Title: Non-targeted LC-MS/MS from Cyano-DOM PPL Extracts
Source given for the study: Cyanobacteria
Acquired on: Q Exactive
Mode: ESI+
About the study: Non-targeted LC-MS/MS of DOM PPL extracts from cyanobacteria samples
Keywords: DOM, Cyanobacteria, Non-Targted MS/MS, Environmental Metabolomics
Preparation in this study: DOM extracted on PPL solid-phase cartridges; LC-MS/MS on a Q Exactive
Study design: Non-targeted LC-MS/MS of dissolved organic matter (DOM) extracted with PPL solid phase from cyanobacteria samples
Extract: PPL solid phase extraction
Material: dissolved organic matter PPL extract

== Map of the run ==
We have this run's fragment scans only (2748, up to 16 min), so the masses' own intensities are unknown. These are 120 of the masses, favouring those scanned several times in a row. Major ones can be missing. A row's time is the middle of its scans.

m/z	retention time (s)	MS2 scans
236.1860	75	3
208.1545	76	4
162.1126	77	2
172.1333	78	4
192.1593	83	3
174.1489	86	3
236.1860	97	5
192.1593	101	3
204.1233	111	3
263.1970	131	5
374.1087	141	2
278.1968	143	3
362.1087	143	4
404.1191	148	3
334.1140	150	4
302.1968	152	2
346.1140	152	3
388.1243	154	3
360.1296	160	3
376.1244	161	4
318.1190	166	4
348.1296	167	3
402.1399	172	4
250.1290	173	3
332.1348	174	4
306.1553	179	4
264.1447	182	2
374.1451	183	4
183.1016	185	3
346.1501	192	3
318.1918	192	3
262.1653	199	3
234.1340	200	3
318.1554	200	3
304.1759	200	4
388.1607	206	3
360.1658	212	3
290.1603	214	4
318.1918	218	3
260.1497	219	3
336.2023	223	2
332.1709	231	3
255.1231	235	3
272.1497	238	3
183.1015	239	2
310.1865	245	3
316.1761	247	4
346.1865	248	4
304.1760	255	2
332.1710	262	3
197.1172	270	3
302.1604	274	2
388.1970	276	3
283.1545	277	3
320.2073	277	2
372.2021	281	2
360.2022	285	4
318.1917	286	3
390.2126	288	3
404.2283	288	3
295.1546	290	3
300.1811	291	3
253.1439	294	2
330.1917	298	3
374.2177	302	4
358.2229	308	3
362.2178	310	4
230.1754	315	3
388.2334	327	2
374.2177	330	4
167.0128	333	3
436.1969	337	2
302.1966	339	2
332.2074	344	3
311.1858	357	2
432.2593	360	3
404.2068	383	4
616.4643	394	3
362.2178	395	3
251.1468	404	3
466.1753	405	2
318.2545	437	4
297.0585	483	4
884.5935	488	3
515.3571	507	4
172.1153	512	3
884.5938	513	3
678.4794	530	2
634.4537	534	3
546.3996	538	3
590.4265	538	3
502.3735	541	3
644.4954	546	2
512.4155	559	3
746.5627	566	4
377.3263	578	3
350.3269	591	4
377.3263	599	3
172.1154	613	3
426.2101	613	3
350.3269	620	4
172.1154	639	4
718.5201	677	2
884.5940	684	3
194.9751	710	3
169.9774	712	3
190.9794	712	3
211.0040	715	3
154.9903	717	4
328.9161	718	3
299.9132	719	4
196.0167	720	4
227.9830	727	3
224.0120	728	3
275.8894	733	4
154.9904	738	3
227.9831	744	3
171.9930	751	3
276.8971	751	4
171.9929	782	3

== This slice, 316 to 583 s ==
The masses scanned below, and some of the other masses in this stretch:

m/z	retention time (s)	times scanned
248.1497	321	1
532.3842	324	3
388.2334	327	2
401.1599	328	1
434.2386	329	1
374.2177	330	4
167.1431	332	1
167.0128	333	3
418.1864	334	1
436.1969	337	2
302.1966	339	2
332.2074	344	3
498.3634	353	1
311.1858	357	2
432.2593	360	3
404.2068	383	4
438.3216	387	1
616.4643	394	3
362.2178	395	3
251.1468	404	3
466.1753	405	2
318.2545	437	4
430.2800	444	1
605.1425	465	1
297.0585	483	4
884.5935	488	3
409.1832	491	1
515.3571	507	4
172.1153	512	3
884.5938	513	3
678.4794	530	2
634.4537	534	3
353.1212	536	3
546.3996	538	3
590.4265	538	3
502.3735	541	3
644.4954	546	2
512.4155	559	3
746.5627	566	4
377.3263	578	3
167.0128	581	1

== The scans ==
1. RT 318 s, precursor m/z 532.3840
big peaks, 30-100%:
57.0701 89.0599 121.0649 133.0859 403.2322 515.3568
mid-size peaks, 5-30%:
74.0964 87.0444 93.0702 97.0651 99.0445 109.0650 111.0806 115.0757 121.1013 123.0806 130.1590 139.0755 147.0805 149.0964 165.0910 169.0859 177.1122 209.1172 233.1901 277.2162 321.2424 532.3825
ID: Ion formula probably C28H54NO8+. (p = 0.83).
Fragment ions: 532.3825 = precursor; 515.3568 = C28H51O8+ (NH3 lost); 403.2322 = C20H35O8+; 277.2162 = C18H29O2+; 233.1901 = C16H25O+; 209.1172 = C12H17O3+; 169.0859 = C9H13O3+; 165.0910 = C10H13O2+; 149.0964 = C10H13O+; 147.0805 = C10H11O+; 139.0755 = C8H11O2+; 123.0806 = C8H11O+; 121.1013 = C9H13+; 121.0649 = C8H9O+; 115.0757 = C6H11O2+; 111.0806 = C7H11O+; 109.0650 = C7H9O+; 99.0445 = C5H7O2+; 97.0651 = C6H9O+; 93.0702 = C7H9+; 87.0444 = C4H7O2+; 57.0701 = C4H9+

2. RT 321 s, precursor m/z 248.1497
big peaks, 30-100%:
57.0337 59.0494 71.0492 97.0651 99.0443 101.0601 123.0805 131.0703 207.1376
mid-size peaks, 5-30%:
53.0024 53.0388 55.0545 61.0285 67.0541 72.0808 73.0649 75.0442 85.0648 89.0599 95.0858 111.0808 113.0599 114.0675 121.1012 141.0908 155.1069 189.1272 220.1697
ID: Ion formula probably C11H22NO5+. (p = 0.72).
Fragment ions: 155.1069 = C9H15O2+ (C2H7NO3 lost); 141.0908 = C8H13O2+; 131.0703 = C6H11O3+; 123.0805 = C8H11O+; 121.1012 = C9H13+; 113.0599 = C6H9O2+; 111.0808 = C7H11O+; 101.0601 = C5H9O2+; 99.0443 = C5H7O2+; 97.0651 = C6H9O+; 95.0858 = C7H11+; 89.0599 = C4H9O2+; 85.0648 = C5H9O+; 75.0442 = C3H7O2+; 73.0649 = C4H9O+; 72.0808 = C4H10N+; 71.0492 = C4H7O+; 67.0541 = C5H7+; 61.0285 = C2H5O2+; 59.0494 = C3H7O+; 57.0337 = C3H5O+; 55.0545 = C4H7+; 53.0388 = C4H5+; 53.0024 = C3HO+

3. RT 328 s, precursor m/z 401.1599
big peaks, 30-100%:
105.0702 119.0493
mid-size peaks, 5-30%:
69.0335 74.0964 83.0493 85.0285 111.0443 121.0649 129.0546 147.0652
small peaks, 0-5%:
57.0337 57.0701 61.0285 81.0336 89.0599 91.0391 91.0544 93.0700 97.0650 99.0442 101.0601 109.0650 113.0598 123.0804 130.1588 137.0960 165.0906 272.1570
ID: Ion C22H25O7+, likely [M+H]+ of C22H24O7; structure open. (p = 0.82).
Fragment ions: 147.0652 = C6H11O4+; 129.0546 = C6H9O3+; 121.0649 = C8H9O+; 119.0493 = C8H7O+; 111.0443 = C6H7O2+; 105.0702 = C8H9+; 99.0442 = C5H7O2+; 97.0650 = C6H9O+; 93.0700 = C7H9+; 91.0544 = C7H7+; 85.0285 = C4H5O2+; 83.0493 = C5H7O+; 69.0335 = C4H5O+
Ranked candidates for C22H24O7 [M+H]+: 0.07 Cc1ccc(C(=O)OC2OC3COC(c4ccc(C)cc4)OC3C(O)C2O)cc1; 0.06 Cc1ccc(C2OC3COC(c4ccc(C=O)cc4)OC3C(C(O)CO)O2)cc1 (in silico); 0.87 not listed

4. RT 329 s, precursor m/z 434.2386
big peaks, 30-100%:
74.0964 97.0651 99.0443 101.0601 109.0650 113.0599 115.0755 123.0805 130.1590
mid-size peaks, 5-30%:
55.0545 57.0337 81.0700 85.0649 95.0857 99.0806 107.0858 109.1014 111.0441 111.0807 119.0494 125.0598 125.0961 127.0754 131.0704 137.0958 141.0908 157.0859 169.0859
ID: Ion formula probably C20H36NO9+. (p = 0.62).
Fragment ions: 169.0859 = C9H13O3+; 157.0859 = C8H13O3+; 141.0908 = C8H13O2+; 137.0958 = C9H13O+; 131.0704 = C6H11O3+; 127.0754 = C7H11O2+; 125.0961 = C8H13O+; 125.0598 = C7H9O2+; 123.0805 = C8H11O+; 119.0494 = C8H7O+; 115.0755 = C6H11O2+; 113.0599 = C6H9O2+; 111.0807 = C7H11O+; 111.0441 = C6H7O2+; 109.1014 = C8H13+; 109.0650 = C7H9O+; 107.0858 = C8H11+; 101.0601 = C5H9O2+; 99.0806 = C6H11O+; 99.0443 = C5H7O2+; 97.0651 = C6H9O+; 95.0857 = C7H11+; 85.0649 = C5H9O+; 81.0700 = C6H9+; 57.0337 = C3H5O+; 55.0545 = C4H7+

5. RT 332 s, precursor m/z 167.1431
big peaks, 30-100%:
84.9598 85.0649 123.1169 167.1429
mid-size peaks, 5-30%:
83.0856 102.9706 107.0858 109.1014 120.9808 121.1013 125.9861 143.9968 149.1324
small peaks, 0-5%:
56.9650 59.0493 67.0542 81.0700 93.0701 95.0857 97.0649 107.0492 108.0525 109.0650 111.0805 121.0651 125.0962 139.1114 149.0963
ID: Composition C11H19O+; not identified further.

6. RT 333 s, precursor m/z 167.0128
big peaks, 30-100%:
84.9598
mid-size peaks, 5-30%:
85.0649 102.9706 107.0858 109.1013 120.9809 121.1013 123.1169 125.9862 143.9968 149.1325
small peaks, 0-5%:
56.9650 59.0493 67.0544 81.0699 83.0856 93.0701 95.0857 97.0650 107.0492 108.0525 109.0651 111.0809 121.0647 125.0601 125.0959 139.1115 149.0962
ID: Likely calcium adduct ion: CaC5H7N2O2+. (p = 0.54)

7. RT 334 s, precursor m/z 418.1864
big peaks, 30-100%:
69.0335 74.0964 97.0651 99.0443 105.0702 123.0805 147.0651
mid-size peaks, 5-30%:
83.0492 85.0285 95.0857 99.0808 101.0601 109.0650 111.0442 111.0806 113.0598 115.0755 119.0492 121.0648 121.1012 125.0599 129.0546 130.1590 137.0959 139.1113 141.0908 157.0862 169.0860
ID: Ion formula probably C22H28NO7+. (p = 0.52).
Fragment ions: 169.0860 = C9H13O3+; 157.0862 = C8H13O3+; 147.0651 = C6H11O4+; 141.0908 = C8H13O2+; 139.1113 = C9H15O+; 137.0959 = C9H13O+; 129.0546 = C6H9O3+; 125.0599 = C7H9O2+; 123.0805 = C8H11O+; 121.1012 = C9H13+; 121.0648 = C8H9O+; 119.0492 = C8H7O+; 115.0755 = C6H11O2+; 113.0598 = C6H9O2+; 111.0806 = C7H11O+; 111.0442 = C6H7O2+; 109.0650 = C7H9O+; 105.0702 = C8H9+; 101.0601 = C5H9O2+; 99.0808 = C6H11O+; 99.0443 = C5H7O2+; 97.0651 = C6H9O+; 95.0857 = C7H11+; 85.0285 = C4H5O2+; 83.0492 = C5H7O+; 69.0335 = C4H5O+

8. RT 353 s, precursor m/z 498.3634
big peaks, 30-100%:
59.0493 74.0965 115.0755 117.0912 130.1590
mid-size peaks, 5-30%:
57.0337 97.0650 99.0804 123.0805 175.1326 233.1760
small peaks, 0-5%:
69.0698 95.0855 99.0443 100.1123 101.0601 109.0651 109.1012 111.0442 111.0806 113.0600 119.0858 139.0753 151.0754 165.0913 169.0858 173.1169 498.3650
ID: Composition C24H52NO9+; not identified further. (p = 0.92). Likely class: Organooxygen compounds. A better scan would help confirm this.
Fragment ions: 498.3650 = precursor; 233.1760 = C12H25O4+; 175.1326 = C9H19O3+; 173.1169 = C9H17O3+; 123.0805 = C8H11O+; 117.0912 = C6H13O2+; 115.0755 = C6H11O2+; 109.0651 = C7H9O+; 99.0804 = C6H11O+; 99.0443 = C5H7O2+; 97.0650 = C6H9O+; 59.0493 = C3H7O+; 57.0337 = C3H5O+

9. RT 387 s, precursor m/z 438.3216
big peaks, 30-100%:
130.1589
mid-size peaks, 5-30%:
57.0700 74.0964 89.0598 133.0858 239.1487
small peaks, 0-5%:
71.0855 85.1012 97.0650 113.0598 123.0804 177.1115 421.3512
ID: Ion formula probably C25H44NO5+. The call may need more than this one scan. (p = 0.68).
Fragment ions: 130.1589 = C8H20N+; 74.0964 = C4H12N+; 71.0855 = C5H11+; 57.0700 = C4H9+

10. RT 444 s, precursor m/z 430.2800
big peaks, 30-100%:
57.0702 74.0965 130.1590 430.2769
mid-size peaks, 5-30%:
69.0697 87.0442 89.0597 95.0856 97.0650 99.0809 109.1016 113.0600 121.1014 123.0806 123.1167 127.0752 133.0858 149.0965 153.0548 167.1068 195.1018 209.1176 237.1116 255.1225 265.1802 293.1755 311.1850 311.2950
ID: Ion formula probably C22H40NO7+. (p = 0.72).
Fragment ions: 430.2769 = precursor; 311.2950 = C20H39O2+; 311.1850 = C17H27O5+; 265.1802 = C16H25O3+; 255.1225 = C13H19O5+; 209.1176 = C12H17O3+; 195.1018 = C11H15O3+; 167.1068 = C10H15O2+; 153.0548 = C8H9O3+; 149.0965 = C10H13O+; 133.0858 = C6H13O3+; 127.0752 = C7H11O2+; 123.1167 = C9H15+; 123.0806 = C8H11O+; 121.1014 = C9H13+; 113.0600 = C6H9O2+; 109.1016 = C8H13+; 99.0809 = C6H11O+; 97.0650 = C6H9O+; 95.0856 = C7H11+; 89.0597 = C4H9O2+; 87.0442 = C4H7O2+; 69.0697 = C5H9+; 57.0702 = C4H9+

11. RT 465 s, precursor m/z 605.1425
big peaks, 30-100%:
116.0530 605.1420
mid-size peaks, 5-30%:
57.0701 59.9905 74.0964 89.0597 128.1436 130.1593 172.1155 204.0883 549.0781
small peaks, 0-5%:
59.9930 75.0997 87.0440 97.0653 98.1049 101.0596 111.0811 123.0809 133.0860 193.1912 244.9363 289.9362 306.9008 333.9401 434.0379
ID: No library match. No confident formula. Neutral losses: C4H8 to 549.0781. Small ions: 130.1593 C8H20N+, 128.1436 C8H18N+, 123.0809 C8H11O+, 97.0653 C6H9O+, 89.0597 C4H9O2+, 87.0440 C4H7O2+, 74.0964 C4H12N+, 57.0701 C4H9+. Often a marker: 89.0597 (polyethylene glycol unit); isomers are possible.

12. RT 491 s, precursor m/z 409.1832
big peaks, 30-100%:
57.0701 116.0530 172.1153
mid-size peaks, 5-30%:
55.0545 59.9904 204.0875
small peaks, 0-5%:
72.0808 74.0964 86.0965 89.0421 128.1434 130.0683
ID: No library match. No confident formula. Small ions: 57.0701 C4H9+, 55.0545 C4H7+.

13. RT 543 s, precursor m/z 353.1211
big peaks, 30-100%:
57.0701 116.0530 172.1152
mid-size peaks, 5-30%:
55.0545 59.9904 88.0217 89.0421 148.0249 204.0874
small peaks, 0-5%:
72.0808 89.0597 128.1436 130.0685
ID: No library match. No confident formula. Small ions: 57.0701 C4H9+, 55.0545 C4H7+.

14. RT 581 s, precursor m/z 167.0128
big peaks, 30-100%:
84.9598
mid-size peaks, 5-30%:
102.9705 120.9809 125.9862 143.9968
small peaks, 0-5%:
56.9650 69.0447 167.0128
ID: Likely calcium adduct ion: CaC5H7N2O2+. (p = 0.89)

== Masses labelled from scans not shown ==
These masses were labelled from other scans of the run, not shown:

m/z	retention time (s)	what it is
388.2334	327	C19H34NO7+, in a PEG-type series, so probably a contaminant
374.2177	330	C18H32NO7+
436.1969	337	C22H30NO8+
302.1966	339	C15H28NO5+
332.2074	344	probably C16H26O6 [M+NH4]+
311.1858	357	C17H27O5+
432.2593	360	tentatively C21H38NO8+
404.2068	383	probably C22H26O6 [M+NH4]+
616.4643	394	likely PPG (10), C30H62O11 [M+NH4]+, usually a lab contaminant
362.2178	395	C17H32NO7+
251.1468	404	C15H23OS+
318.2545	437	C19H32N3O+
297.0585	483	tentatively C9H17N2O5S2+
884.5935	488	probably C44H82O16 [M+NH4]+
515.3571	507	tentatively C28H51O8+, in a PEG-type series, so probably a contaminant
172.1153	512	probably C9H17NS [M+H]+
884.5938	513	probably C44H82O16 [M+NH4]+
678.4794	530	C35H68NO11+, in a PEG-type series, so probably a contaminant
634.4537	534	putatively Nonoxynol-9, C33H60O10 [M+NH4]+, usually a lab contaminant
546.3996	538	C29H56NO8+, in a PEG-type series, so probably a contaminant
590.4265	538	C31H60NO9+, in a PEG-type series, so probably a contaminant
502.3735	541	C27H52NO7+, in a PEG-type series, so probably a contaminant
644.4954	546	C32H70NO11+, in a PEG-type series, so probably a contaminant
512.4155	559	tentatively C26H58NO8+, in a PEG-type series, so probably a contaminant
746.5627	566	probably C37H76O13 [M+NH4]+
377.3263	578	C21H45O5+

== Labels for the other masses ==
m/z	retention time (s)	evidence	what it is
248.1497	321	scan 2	tentatively C11H22NO5+
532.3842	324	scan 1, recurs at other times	tentatively C28H54NO8+ (perhaps background, or a peak's tail)
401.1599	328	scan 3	probably C22H24O7 [M+H]+
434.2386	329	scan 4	tentatively C20H36NO9+
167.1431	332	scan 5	probably C11H19O+
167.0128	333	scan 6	probably a calcium adduct ion
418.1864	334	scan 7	tentatively C22H28NO7+
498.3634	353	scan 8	probably C24H52NO9+
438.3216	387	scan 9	tentatively C25H44NO5+
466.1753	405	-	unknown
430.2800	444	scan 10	tentatively C22H40NO7+
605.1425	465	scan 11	unknown
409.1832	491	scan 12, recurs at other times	unknown (perhaps background, or a peak's tail)
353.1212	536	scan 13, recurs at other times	unknown (perhaps background, or a peak's tail)
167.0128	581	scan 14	probably a calcium adduct ion